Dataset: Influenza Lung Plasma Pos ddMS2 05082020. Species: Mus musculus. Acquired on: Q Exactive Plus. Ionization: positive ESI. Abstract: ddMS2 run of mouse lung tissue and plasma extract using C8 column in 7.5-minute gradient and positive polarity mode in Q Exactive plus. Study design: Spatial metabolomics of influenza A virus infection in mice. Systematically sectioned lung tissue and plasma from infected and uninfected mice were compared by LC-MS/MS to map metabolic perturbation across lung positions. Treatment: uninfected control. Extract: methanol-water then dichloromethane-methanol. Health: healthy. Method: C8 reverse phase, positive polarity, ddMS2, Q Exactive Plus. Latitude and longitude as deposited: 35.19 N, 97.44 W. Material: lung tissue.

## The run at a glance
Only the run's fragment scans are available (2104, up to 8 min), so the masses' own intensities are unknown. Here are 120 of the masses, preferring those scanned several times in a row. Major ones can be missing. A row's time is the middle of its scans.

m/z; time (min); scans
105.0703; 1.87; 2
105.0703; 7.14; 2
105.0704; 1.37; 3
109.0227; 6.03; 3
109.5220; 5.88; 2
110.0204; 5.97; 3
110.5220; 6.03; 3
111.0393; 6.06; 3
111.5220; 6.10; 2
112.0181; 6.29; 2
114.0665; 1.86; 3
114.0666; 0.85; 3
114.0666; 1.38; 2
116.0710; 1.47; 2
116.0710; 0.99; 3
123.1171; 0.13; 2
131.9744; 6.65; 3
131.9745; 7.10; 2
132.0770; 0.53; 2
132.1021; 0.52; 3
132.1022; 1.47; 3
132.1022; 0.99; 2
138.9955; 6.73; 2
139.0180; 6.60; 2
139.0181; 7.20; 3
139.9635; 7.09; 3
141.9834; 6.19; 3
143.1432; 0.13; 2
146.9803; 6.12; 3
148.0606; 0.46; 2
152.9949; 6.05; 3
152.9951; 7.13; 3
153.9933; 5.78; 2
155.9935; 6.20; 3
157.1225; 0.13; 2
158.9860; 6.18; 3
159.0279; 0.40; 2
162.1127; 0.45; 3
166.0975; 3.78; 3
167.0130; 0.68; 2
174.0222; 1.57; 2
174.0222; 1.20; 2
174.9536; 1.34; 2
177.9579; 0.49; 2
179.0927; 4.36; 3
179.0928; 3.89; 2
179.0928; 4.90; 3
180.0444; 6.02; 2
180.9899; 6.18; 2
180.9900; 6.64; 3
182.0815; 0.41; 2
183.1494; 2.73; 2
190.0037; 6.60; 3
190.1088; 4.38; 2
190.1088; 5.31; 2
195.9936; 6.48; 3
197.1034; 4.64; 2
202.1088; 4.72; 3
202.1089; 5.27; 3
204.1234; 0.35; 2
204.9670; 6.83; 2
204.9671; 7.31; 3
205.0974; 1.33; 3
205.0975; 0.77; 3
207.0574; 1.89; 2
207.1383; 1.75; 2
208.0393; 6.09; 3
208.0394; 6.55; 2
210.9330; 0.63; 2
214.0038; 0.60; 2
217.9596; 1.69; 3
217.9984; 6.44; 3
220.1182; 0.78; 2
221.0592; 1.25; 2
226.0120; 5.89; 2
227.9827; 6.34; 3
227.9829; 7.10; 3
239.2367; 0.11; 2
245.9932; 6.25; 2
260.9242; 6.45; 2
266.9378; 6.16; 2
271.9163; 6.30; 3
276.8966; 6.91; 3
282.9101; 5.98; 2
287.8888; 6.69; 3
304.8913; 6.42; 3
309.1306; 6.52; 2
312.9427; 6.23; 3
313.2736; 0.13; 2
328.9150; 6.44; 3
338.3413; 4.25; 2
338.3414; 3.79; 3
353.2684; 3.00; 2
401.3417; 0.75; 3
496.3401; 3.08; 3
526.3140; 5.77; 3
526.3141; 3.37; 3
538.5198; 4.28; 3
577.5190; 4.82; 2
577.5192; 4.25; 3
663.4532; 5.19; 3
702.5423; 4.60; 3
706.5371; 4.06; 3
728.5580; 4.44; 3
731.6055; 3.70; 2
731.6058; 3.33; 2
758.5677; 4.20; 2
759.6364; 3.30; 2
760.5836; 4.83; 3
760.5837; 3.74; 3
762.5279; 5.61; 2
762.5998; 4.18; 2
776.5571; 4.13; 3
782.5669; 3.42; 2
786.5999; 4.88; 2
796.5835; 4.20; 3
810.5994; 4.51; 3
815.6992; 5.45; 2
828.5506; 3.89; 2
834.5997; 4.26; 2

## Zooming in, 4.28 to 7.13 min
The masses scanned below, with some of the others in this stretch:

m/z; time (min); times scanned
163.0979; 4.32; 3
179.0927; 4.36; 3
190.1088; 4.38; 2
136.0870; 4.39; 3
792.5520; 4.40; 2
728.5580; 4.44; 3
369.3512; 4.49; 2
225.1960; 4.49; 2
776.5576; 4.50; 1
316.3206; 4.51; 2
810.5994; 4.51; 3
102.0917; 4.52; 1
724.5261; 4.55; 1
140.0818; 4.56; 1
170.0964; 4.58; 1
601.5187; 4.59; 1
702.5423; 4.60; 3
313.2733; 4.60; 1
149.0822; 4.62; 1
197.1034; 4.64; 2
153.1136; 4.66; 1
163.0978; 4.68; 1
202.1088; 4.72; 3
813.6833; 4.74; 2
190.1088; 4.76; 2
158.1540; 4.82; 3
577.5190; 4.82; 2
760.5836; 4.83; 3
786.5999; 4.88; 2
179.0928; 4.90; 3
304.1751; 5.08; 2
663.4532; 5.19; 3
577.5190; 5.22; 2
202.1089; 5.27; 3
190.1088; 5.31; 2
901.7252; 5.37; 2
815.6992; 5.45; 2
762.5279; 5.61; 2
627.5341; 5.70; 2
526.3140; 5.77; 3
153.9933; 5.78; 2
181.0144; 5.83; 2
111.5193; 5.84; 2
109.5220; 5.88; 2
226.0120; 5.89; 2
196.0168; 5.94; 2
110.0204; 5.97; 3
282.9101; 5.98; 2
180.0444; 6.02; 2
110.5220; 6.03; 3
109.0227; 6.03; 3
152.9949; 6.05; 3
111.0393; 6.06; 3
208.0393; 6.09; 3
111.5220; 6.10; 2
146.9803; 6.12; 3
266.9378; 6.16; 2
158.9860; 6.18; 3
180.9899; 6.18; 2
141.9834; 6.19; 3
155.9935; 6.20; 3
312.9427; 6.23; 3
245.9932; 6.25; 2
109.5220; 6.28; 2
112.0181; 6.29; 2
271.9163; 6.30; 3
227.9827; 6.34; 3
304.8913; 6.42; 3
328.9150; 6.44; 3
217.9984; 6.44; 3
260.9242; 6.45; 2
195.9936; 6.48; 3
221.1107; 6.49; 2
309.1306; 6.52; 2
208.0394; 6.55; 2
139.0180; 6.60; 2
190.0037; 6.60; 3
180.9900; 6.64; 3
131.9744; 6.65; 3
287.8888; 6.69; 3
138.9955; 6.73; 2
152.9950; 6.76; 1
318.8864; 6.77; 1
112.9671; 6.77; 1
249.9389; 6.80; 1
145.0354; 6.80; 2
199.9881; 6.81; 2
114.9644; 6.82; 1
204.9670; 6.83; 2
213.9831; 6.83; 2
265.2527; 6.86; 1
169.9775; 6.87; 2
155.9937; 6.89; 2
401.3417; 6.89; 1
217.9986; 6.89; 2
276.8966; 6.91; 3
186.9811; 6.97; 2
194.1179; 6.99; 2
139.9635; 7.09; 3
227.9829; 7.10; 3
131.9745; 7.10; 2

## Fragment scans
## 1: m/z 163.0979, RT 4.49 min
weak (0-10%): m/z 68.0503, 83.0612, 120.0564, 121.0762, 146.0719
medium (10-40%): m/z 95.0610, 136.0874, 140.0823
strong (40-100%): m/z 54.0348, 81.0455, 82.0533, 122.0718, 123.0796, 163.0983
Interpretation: Composition C8H11N4+; not identified further.
Peaks:
m/z 54.0348 C3H4N+
m/z 81.0455 C4H5N2+ (loss of C4H6N2)
m/z 95.0610 C5H7N2+ (loss of C3H4N2)
m/z 120.0564 C6H6N3+ (loss of C2H5N)
m/z 122.0718 C6H8N3+ (loss of C2H3N)
m/z 123.0796 C6H9N3+•
m/z 136.0874 C7H10N3+ (loss of HCN)
m/z 163.0983 C8H11N4+ precursor

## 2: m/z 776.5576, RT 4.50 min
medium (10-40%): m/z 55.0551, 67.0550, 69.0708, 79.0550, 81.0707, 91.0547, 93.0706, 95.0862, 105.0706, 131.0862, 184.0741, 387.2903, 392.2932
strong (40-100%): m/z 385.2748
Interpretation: Composition C45H79NO7P+; not identified further. Likely class: Glycerophospholipids.
Peaks:
m/z 55.0551 C4H7+
m/z 67.0550 C5H7+
m/z 69.0708 C5H9+
m/z 79.0550 C6H7+
m/z 81.0707 C6H9+
m/z 91.0547 C7H7+
m/z 93.0706 C7H9+
m/z 95.0862 C7H11+
m/z 105.0706 C8H9+
m/z 131.0862 C10H11+
m/z 184.0741 C5H15NO4P+
m/z 387.2903 C25H39O3+
m/z 392.2932 C20H43NO4P+

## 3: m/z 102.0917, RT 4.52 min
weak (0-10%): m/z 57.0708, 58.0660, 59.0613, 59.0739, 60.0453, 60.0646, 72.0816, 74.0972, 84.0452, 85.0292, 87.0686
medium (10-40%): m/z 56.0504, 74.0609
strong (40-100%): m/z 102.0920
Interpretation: Composition C5H12NO+; not identified further. Likely class: Carboxylic acids and derivatives.
Peaks:
m/z 56.0504 C3H6N+ (loss of C2H6O)
m/z 57.0708 C4H9+ (loss of CH3NO)
m/z 58.0660 C3H8N+ (loss of C2H4O)
m/z 60.0453 C2H6NO+ (loss of C3H6)
m/z 72.0816 C4H10N+ (loss of CH2O)
m/z 74.0609 C3H8NO+ (loss of C2H4)
m/z 74.0972 C4H12N+ (loss of CO)
m/z 102.0920 C5H12NO+ precursor

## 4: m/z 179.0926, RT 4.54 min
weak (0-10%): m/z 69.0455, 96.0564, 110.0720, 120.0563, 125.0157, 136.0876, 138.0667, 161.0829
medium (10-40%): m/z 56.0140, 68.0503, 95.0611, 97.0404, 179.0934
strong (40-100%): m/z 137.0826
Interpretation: Composition C8H11N4O+; not identified further.
Peaks:
m/z 56.0140 C2H2NO+
m/z 68.0503 C4H6N+
m/z 69.0455 C3H5N2+
m/z 95.0611 C5H7N2+ (loss of C3H4N2O)
m/z 96.0564 C4H6N3+ (loss of C4H5NO)
m/z 97.0404 C4H5N2O+ (loss of C4H6N2)
m/z 110.0720 C5H8N3+ (loss of C3H3NO)
m/z 120.0563 C6H6N3+ (loss of C2H5NO)
m/z 137.0826 C6H9N4+ (loss of C2H2O)
m/z 138.0667 C6H8N3O+ (loss of C2H3N)
m/z 179.0934 C8H11N4O+ precursor

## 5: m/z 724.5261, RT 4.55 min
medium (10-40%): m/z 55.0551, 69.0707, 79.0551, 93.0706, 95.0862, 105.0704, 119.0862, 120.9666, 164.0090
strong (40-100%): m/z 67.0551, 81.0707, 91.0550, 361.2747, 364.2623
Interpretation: Lipid PE O-36:5 (C41H74NO7P, [M+H]+); chains and positions are not fixed.
Peaks:
m/z 55.0551 C4H7+
m/z 67.0551 C5H7+
m/z 69.0707 C5H9+
m/z 79.0551 C6H7+
m/z 81.0707 C6H9+
m/z 91.0550 C7H7+
m/z 93.0706 C7H9+
m/z 95.0862 C7H11+
m/z 105.0704 C8H9+
m/z 119.0862 C9H11+
m/z 361.2747 C23H37O3+
m/z 364.2623 C18H39NO4P+

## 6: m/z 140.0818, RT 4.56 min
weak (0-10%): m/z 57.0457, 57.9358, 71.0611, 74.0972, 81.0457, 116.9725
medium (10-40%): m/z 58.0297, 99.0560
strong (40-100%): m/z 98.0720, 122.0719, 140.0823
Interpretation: Ion C6H10N3O+, likely [M+H]+ of C6H9N3O; structure open.
Peaks:
m/z 57.0457 C2H5N2+ (loss of C4H5NO)
m/z 58.0297 C2H4NO+ (loss of C4H6N2)
m/z 71.0611 C3H7N2+ (loss of C3H3NO)
m/z 98.0720 C4H8N3+ (loss of C2H2O)
m/z 99.0560 C4H7N2O+ (loss of C2H3N)
m/z 122.0719 C6H8N3+ (loss of H2O)
m/z 140.0823 C6H10N3O+ precursor

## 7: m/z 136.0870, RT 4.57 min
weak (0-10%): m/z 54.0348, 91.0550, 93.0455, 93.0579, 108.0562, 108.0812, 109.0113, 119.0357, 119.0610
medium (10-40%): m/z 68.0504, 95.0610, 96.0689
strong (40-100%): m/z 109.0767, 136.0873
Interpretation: Composition C7H10N3+; not identified further.
Peaks:
m/z 54.0348 C3H4N+ (loss of C4H6N2)
m/z 68.0504 C4H6N+ (loss of C3H4N2)
m/z 93.0455 C5H5N2+ (loss of C2H5N)
m/z 95.0610 C5H7N2+ (loss of C2H3N)
m/z 108.0562 C5H6N3+ (loss of C2H4)
m/z 109.0767 C6H9N2+ (loss of HCN)
m/z 119.0610 C7H7N2+ (loss of NH3)
m/z 136.0873 C7H10N3+ precursor

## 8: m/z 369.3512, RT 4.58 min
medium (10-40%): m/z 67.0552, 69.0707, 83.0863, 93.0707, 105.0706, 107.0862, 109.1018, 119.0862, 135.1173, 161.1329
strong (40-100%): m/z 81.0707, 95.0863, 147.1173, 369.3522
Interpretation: Composition C27H45+; not identified further. Likely class: Steroids and steroid derivatives.
Peaks:
m/z 67.0552 C5H7+
m/z 69.0707 C5H9+
m/z 81.0707 C6H9+
m/z 83.0863 C6H11+
m/z 93.0707 C7H9+
m/z 95.0863 C7H11+
m/z 105.0706 C8H9+
m/z 107.0862 C8H11+
m/z 109.1018 C8H13+
m/z 119.0862 C9H11+
m/z 135.1173 C10H15+
m/z 147.1173 C11H15+
m/z 161.1329 C12H17+
m/z 369.3522 C27H45+ precursor

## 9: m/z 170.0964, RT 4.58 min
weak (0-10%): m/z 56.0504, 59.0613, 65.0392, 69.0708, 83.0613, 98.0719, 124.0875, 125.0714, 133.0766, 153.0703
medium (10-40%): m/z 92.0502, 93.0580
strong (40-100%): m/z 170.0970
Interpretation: Composition C12H12N+; not identified further. Likely class: Benzene and substituted derivatives.
Peaks:
m/z 65.0392 C5H5+
m/z 92.0502 C6H6N+ (loss of C6H6)
m/z 93.0580 C6H7N+•
m/z 153.0703 C12H9+ (loss of NH3)
m/z 170.0970 C12H12N+ precursor

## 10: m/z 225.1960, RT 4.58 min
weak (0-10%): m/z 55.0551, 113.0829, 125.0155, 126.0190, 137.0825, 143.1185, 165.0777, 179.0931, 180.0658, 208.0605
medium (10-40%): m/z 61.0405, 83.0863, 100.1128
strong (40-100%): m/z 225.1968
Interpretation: Best structure, with high confidence: Dicyclohexylurea, O=C(NC1CCCCC1)NC1CCCCC1 (C13H24N2O, [M+H]+). Likely class: Organic carbonic acids and derivatives.
Peaks:
m/z 55.0551 C4H7+
m/z 83.0863 C6H11+ (piece *C1CCCCC1)
m/z 100.1128 C6H14N+ (piece *NC1CCCCC1)
m/z 143.1185 C7H15N2O+ (piece *NC(=O)NC1CCCCC1)
m/z 225.1968 C13H25N2O+ precursor
Possible structures for C13H24N2O [M+H]+ (probability):
0.97 Dicyclohexylurea, O=C(NC1CCCCC1)NC1CCCCC1
0.03 not listed

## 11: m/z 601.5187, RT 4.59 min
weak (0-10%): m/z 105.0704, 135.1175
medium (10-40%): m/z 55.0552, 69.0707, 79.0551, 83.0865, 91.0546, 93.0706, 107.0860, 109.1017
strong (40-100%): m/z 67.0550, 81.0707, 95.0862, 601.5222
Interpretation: Ion C39H69O4+, likely [M+H-H2O]+ of C39H70O5; structure open. Likely class: Glycerolipids.
Peaks:
m/z 55.0552 C4H7+
m/z 67.0550 C5H7+
m/z 69.0707 C5H9+
m/z 79.0551 C6H7+
m/z 81.0707 C6H9+
m/z 83.0865 C6H11+
m/z 91.0546 C7H7+
m/z 93.0706 C7H9+
m/z 95.0862 C7H11+
m/z 105.0704 C8H9+
m/z 107.0860 C8H11+
m/z 109.1017 C8H13+
m/z 135.1175 C10H15+
m/z 601.5222 C39H69O4+ precursor

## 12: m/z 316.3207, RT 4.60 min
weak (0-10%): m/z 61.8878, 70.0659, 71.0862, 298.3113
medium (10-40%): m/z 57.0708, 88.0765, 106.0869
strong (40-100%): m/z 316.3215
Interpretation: Composition C19H42NO2+; not identified further.
Peaks:
m/z 57.0708 C4H9+
m/z 71.0862 C5H11+
m/z 298.3113 C19H40NO+ (loss of H2O)
m/z 316.3215 C19H42NO2+ precursor

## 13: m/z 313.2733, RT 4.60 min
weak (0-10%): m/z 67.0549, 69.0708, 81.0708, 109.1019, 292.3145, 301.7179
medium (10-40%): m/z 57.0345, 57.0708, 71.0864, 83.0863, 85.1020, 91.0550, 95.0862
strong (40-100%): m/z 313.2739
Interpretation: Composition C19H37O3+; not identified further. Likely class: Glycerolipids.
Peaks:
m/z 57.0345 C3H5O+
m/z 57.0708 C4H9+
m/z 67.0549 C5H7+
m/z 69.0708 C5H9+
m/z 71.0864 C5H11+
m/z 81.0708 C6H9+
m/z 83.0863 C6H11+
m/z 85.1020 C6H13+
m/z 91.0550 C7H7+
m/z 95.0862 C7H11+
m/z 109.1019 C8H13+
m/z 313.2739 C19H37O3+ precursor

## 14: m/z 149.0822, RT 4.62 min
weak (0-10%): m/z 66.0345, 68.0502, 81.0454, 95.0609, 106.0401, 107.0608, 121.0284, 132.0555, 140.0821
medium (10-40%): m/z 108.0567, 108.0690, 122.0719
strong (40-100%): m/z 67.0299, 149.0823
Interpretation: Composition C7H9N4+; not identified further.
Peaks:
m/z 67.0299 C3H3N2+ (loss of C4H6N2)
m/z 68.0502 C4H6N+ (loss of C3H3N3)
m/z 81.0454 C4H5N2+ (loss of C3H4N2)
m/z 95.0609 C5H7N2+ (loss of C2H2N2)
m/z 106.0401 C5H4N3+ (loss of C2H5N)
m/z 107.0608 C6H7N2+ (loss of CH2N2)
m/z 108.0567 C5H6N3+ (loss of C2H3N)
m/z 108.0690 C6H8N2+•
m/z 122.0719 C6H8N3+ (loss of HCN)
m/z 132.0555 C7H6N3+ (loss of NH3)
m/z 149.0823 C7H9N4+ precursor

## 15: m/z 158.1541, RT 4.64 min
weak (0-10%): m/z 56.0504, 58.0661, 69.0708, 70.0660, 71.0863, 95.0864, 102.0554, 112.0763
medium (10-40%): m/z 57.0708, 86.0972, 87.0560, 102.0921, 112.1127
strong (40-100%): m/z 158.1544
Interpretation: Ion C9H20NO+, likely [M+H]+ of C9H19NO; structure open.
Peaks:
m/z 56.0504 C3H6N+
m/z 57.0708 C4H9+
m/z 58.0661 C3H8N+
m/z 69.0708 C5H9+ (loss of C4H11NO)
m/z 70.0660 C4H8N+ (loss of C5H12O)
m/z 71.0863 C5H11+ (loss of C4H9NO)
m/z 86.0972 C5H12N+ (loss of C4H8O)
m/z 95.0864 C7H11+
m/z 102.0921 C5H12NO+ (loss of C4H8)
m/z 112.1127 C7H14N+ (loss of C2H6O)
m/z 158.1544 C9H20NO+ precursor

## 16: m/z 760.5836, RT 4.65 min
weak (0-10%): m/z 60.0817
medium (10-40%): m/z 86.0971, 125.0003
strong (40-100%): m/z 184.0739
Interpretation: Level 3: PC 34:1 | C42H82NO8P | [M+H]+.
Peaks:
m/z 60.0817 C3H10N+
m/z 86.0971 C5H12N+
m/z 125.0003 C2H6O4P+
m/z 184.0739 C5H15NO4P+

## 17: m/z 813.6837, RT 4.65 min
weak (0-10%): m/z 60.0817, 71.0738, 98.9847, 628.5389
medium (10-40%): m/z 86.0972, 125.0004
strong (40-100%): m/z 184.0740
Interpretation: sphingomyelin; SM 42:2;O2; C47H93N2O6P; [M+H]+. Only the total of carbons and double bonds is known.
Peaks:
m/z 60.0817 C3H10N+
m/z 86.0972 C5H12N+
m/z 125.0004 C2H6O4P+
m/z 184.0740 C5H15NO4P+

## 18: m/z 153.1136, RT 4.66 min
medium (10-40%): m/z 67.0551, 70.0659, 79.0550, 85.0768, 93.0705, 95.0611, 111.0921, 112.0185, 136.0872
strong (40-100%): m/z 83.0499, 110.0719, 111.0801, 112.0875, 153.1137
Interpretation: Composition C7H13N4+; not identified further.
Peaks:
m/z 67.0551 C5H7+ (loss of C2H6N4)
m/z 70.0659 C4H8N+ (loss of C3H5N3)
m/z 85.0768 C4H9N2+ (loss of C3H4N2)
m/z 95.0611 C5H7N2+ (loss of C2H6N2)
m/z 110.0719 C5H8N3+ (loss of C2H5N)
m/z 111.0921 C6H11N2+ (loss of CH2N2)
m/z 112.0875 C5H10N3+ (loss of C2H3N)
m/z 136.0872 C7H10N3+ (loss of NH3)
m/z 153.1137 C7H13N4+ precursor

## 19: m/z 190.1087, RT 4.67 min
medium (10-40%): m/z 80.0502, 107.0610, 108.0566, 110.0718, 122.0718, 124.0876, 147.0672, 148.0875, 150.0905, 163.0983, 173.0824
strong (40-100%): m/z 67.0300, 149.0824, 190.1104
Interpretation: Composition C9H12N5+; not identified further.
Peaks:
m/z 67.0300 C3H3N2+
m/z 80.0502 C5H6N+
m/z 107.0610 C6H7N2+ (loss of C3H5N3)
m/z 108.0566 C5H6N3+ (loss of C4H6N2)
m/z 110.0718 C5H8N3+ (loss of C4H4N2)
m/z 122.0718 C6H8N3+ (loss of C3H4N2)
m/z 124.0876 C6H10N3+ (loss of C3H2N2)
m/z 147.0672 C7H7N4+ (loss of C2H5N)
m/z 148.0875 C8H10N3+ (loss of CH2N2)
m/z 149.0824 C7H9N4+ (loss of C2H3N)
m/z 150.0905 C7H10N4+•
m/z 163.0983 C8H11N4+ (loss of HCN)
m/z 173.0824 C9H9N4+ (loss of NH3)
m/z 190.1104 C9H12N5+ precursor

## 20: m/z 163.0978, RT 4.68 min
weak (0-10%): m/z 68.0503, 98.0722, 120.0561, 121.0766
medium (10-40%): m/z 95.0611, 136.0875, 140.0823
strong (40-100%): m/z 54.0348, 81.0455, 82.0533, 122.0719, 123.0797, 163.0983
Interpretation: Composition C8H11N4+; not identified further.
Peaks:
m/z 54.0348 C3H4N+
m/z 81.0455 C4H5N2+ (loss of C4H6N2)
m/z 95.0611 C5H7N2+ (loss of C3H4N2)
m/z 120.0561 C6H6N3+ (loss of C2H5N)
m/z 121.0766 C7H9N2+ (loss of CH2N2)
m/z 122.0719 C6H8N3+ (loss of C2H3N)
m/z 123.0797 C6H9N3+•
m/z 136.0875 C7H10N3+ (loss of HCN)
m/z 163.0983 C8H11N4+ precursor

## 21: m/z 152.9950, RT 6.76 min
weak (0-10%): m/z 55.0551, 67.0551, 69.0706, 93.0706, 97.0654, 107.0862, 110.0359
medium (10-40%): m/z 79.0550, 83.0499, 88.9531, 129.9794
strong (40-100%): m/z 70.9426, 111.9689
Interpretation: No confident formula. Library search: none.

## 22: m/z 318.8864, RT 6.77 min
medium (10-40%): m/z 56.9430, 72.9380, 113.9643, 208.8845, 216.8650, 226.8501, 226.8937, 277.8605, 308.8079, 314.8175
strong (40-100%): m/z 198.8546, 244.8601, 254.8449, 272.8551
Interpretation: Likely inorganic or metal-containing ion.

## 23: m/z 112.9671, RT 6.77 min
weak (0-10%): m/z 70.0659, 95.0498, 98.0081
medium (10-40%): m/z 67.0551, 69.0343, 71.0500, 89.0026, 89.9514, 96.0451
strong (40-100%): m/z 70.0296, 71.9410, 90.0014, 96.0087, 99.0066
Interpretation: No confident formula. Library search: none.

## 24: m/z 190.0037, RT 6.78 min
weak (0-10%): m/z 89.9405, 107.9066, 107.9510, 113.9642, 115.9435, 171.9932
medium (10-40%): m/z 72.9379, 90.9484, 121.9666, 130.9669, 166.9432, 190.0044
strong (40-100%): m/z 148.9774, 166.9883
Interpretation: Likely inorganic or metal-containing ion.

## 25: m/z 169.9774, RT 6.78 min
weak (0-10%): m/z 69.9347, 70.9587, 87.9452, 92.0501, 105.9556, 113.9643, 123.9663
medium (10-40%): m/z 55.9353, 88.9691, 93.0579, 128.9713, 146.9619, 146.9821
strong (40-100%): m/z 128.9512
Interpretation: Likely inorganic or metal-containing ion.

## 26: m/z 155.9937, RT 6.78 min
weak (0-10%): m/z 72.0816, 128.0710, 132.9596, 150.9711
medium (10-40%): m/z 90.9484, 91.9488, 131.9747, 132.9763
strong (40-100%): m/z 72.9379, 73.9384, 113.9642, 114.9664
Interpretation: Likely inorganic or metal-containing ion.

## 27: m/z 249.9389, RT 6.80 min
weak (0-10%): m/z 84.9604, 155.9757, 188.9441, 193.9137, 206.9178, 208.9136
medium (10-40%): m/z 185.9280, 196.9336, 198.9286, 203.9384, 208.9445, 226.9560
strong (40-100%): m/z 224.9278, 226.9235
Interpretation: Likely inorganic or metal-containing ion.

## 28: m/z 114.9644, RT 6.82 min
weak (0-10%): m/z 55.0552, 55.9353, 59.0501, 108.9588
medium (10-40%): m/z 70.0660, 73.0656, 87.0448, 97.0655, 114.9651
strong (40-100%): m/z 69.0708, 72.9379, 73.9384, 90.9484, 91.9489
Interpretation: No confident formula. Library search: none.

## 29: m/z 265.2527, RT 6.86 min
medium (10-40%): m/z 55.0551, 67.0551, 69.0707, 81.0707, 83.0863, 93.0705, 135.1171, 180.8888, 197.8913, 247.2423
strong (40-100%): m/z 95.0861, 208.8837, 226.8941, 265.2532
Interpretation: Composition C18H33O+; not identified further. Likely class: Fatty Acyls.
Peaks:
m/z 55.0551 C4H7+
m/z 67.0551 C5H7+
m/z 69.0707 C5H9+
m/z 81.0707 C6H9+
m/z 83.0863 C6H11+
m/z 93.0705 C7H9+
m/z 95.0861 C7H11+
m/z 135.1171 C10H15+
m/z 265.2532 C18H33O+ precursor

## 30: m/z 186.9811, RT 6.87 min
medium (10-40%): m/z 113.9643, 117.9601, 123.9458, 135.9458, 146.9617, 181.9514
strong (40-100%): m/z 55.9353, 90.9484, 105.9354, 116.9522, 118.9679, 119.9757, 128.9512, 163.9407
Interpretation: Likely inorganic or metal-containing ion.

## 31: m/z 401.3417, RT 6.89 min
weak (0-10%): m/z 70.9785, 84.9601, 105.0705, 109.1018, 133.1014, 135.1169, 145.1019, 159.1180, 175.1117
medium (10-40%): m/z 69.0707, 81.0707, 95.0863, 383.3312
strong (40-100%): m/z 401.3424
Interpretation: Tentatively alfacalcidol, C=C1C(=CC=C2CCCC3(C)C2CCC3C(C)CCCC(C)C)CC(O)CC1O or a related isomer (C27H44O2, [M+H]+). Likely class: Steroids and steroid derivatives.
Peaks:
m/z 69.0707 C5H9+
m/z 81.0707 C6H9+
m/z 95.0863 C7H11+
m/z 105.0705 C8H9+
m/z 109.1018 C8H13+
m/z 133.1014 C10H13+
m/z 135.1169 C10H15+
m/z 145.1019 C11H13+
m/z 159.1180 C12H15+
m/z 401.3424 C27H45O2+ precursor
Possible structures for C27H44O2 [M+H]+ (probability):
0.39 alfacalcidol, C=C1C(=CC=C2CCCC3(C)C2CCC3C(C)CCCC(C)C)CC(O)CC1O
0.12 CC(C)CCCC(C)C1CCC2C3CC=C4CC(=O)C(O)CC4(C)C3CCC12C
0.09 7-Dehydrocholesterol 5,6-oxide, CC(C)CCCC(C)C1CCC2C3=CC4OC45CC(O)CCC5(C)C3CCC21C
0.08 5alpha-Cholestane-3,6-dione, CC(C)CCCC(C)C1CCC2C3CC(=O)C4CC(=O)CCC4(C)C3CCC12C
0.05 CC(C)CCCC(C)C1CCC2C3C(O)C(=O)C4CC=CCC4(C)C3CCC12C
0.27 not listed

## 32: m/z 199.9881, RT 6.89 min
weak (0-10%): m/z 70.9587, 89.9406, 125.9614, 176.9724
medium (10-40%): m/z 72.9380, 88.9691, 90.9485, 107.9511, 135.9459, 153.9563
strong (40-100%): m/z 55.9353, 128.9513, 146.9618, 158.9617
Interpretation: Likely inorganic or metal-containing ion.

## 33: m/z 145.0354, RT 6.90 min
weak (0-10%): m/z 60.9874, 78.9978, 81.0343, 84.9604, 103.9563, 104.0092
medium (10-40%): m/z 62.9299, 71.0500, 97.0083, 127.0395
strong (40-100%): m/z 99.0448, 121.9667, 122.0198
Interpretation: No confident formula. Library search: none.

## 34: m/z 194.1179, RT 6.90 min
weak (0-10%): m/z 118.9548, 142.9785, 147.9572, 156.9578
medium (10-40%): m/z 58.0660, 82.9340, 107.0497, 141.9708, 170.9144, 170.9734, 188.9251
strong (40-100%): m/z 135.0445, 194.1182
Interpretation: Ion C11H16NO2+, likely [M+H]+ of C11H15NO2; structure open. This scan alone may not settle the call.
Peaks:
m/z 58.0660 C3H8N+
m/z 107.0497 C7H7O+ (loss of C4H9NO)
m/z 135.0445 C8H7O2+ (loss of C3H9N)
m/z 194.1182 C11H16NO2+ precursor

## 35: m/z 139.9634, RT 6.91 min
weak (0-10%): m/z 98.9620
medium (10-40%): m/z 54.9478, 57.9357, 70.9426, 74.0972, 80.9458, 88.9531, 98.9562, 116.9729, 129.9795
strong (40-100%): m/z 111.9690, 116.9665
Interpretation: Likely inorganic or metal-containing ion.

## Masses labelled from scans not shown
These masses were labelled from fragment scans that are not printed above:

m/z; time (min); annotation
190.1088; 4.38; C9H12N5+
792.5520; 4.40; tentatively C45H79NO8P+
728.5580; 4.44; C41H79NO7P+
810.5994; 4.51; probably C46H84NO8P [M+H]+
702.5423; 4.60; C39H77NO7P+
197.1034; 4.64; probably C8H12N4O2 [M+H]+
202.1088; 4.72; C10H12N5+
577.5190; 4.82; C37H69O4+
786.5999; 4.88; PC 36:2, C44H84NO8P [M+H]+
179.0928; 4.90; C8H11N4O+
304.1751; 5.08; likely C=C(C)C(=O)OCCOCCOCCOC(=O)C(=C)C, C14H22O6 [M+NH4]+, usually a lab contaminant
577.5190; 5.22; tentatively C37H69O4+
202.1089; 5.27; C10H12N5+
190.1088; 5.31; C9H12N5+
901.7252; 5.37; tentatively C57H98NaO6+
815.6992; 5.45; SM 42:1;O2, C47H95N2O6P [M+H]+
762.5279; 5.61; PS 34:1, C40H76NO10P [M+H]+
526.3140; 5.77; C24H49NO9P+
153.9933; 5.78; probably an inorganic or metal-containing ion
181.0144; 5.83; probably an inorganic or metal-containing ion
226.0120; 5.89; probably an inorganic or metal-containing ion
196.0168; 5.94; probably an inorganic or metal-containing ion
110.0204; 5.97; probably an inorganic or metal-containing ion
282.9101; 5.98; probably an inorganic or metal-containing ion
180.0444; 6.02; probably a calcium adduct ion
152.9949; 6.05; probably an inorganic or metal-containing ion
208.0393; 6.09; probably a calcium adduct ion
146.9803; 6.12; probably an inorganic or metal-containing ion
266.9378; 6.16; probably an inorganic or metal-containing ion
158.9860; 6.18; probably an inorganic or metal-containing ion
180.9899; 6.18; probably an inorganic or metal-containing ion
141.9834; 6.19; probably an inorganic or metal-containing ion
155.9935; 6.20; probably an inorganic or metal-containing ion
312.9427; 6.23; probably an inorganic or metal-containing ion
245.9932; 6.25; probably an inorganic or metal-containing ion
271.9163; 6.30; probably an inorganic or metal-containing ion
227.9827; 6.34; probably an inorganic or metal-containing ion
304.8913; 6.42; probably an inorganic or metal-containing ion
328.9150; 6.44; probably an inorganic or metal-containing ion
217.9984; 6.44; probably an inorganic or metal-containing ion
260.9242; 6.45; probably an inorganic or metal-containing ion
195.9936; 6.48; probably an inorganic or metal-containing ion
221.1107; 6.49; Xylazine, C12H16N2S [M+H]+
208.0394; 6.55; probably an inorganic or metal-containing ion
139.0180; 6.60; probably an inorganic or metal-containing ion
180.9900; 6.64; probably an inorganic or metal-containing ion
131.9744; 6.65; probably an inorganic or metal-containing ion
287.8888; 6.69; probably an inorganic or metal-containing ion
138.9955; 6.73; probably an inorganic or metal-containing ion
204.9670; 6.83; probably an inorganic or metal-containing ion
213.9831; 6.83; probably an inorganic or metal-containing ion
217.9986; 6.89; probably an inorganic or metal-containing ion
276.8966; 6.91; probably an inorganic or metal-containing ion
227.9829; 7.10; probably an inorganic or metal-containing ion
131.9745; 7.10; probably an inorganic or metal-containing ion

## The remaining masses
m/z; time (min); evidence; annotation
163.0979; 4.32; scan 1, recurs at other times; C8H11N4+ (perhaps background, or a peak's tail)
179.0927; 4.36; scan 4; C8H11N4O+
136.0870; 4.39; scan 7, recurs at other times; C7H10N3+ (perhaps background, or a peak's tail)
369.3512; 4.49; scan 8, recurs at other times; C27H45+ (perhaps background, or a peak's tail)
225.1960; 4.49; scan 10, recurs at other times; Dicyclohexylurea, C13H24N2O [M+H]+, usually a lab contaminant (perhaps background, or a peak's tail)
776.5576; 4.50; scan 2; C45H79NO7P+
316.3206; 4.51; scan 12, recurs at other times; C19H42NO2+ (perhaps background, or a peak's tail)
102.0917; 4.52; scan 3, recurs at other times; C5H12NO+ (perhaps background, or a peak's tail)
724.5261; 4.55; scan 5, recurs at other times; PE O-36:5, C41H74NO7P [M+H]+ (perhaps background, or a peak's tail)
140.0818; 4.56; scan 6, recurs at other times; probably C6H9N3O [M+H]+ (perhaps background, or a peak's tail)
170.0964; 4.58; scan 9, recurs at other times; C12H12N+ (perhaps background, or a peak's tail)
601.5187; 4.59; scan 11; probably C39H70O5 [M+H-H2O]+
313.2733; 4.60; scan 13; C19H37O3+
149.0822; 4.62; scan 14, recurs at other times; C7H9N4+ (perhaps background, or a peak's tail)
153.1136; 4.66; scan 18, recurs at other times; C7H13N4+ (perhaps background, or a peak's tail)
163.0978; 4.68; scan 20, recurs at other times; C8H11N4+ (perhaps background, or a peak's tail)
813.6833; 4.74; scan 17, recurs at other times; SM 42:2;O2, C47H93N2O6P [M+H]+ (perhaps background, or a peak's tail)
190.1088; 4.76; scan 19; C9H12N5+
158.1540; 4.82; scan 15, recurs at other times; probably C9H19NO [M+H]+ (perhaps background, or a peak's tail)
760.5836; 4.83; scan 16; PC 34:1, C42H82NO8P [M+H]+
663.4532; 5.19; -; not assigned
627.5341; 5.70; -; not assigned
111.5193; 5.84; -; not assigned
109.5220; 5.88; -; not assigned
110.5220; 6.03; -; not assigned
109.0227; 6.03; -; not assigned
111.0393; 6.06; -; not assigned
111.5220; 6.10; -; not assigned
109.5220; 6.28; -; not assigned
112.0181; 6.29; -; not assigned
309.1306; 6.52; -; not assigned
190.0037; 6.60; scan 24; probably an inorganic or metal-containing ion
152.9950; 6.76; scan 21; not assigned
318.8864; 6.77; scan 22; probably an inorganic or metal-containing ion
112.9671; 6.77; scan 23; not assigned
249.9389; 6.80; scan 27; probably an inorganic or metal-containing ion
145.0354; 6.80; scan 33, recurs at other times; not assigned (perhaps background, or a peak's tail)
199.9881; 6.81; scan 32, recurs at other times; probably an inorganic or metal-containing ion (perhaps background, or a peak's tail)
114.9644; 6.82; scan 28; not assigned
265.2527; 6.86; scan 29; C18H33O+
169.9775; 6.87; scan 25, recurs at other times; probably an inorganic or metal-containing ion (perhaps background, or a peak's tail)
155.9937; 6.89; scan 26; probably an inorganic or metal-containing ion
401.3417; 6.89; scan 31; tentatively alfacalcidol or an isomer, C27H44O2 [M+H]+
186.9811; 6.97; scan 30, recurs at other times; probably an inorganic or metal-containing ion (perhaps background, or a peak's tail)
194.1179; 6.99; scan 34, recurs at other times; probably C11H15NO2 [M+H]+ (perhaps background, or a peak's tail)
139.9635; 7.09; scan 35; probably an inorganic or metal-containing ion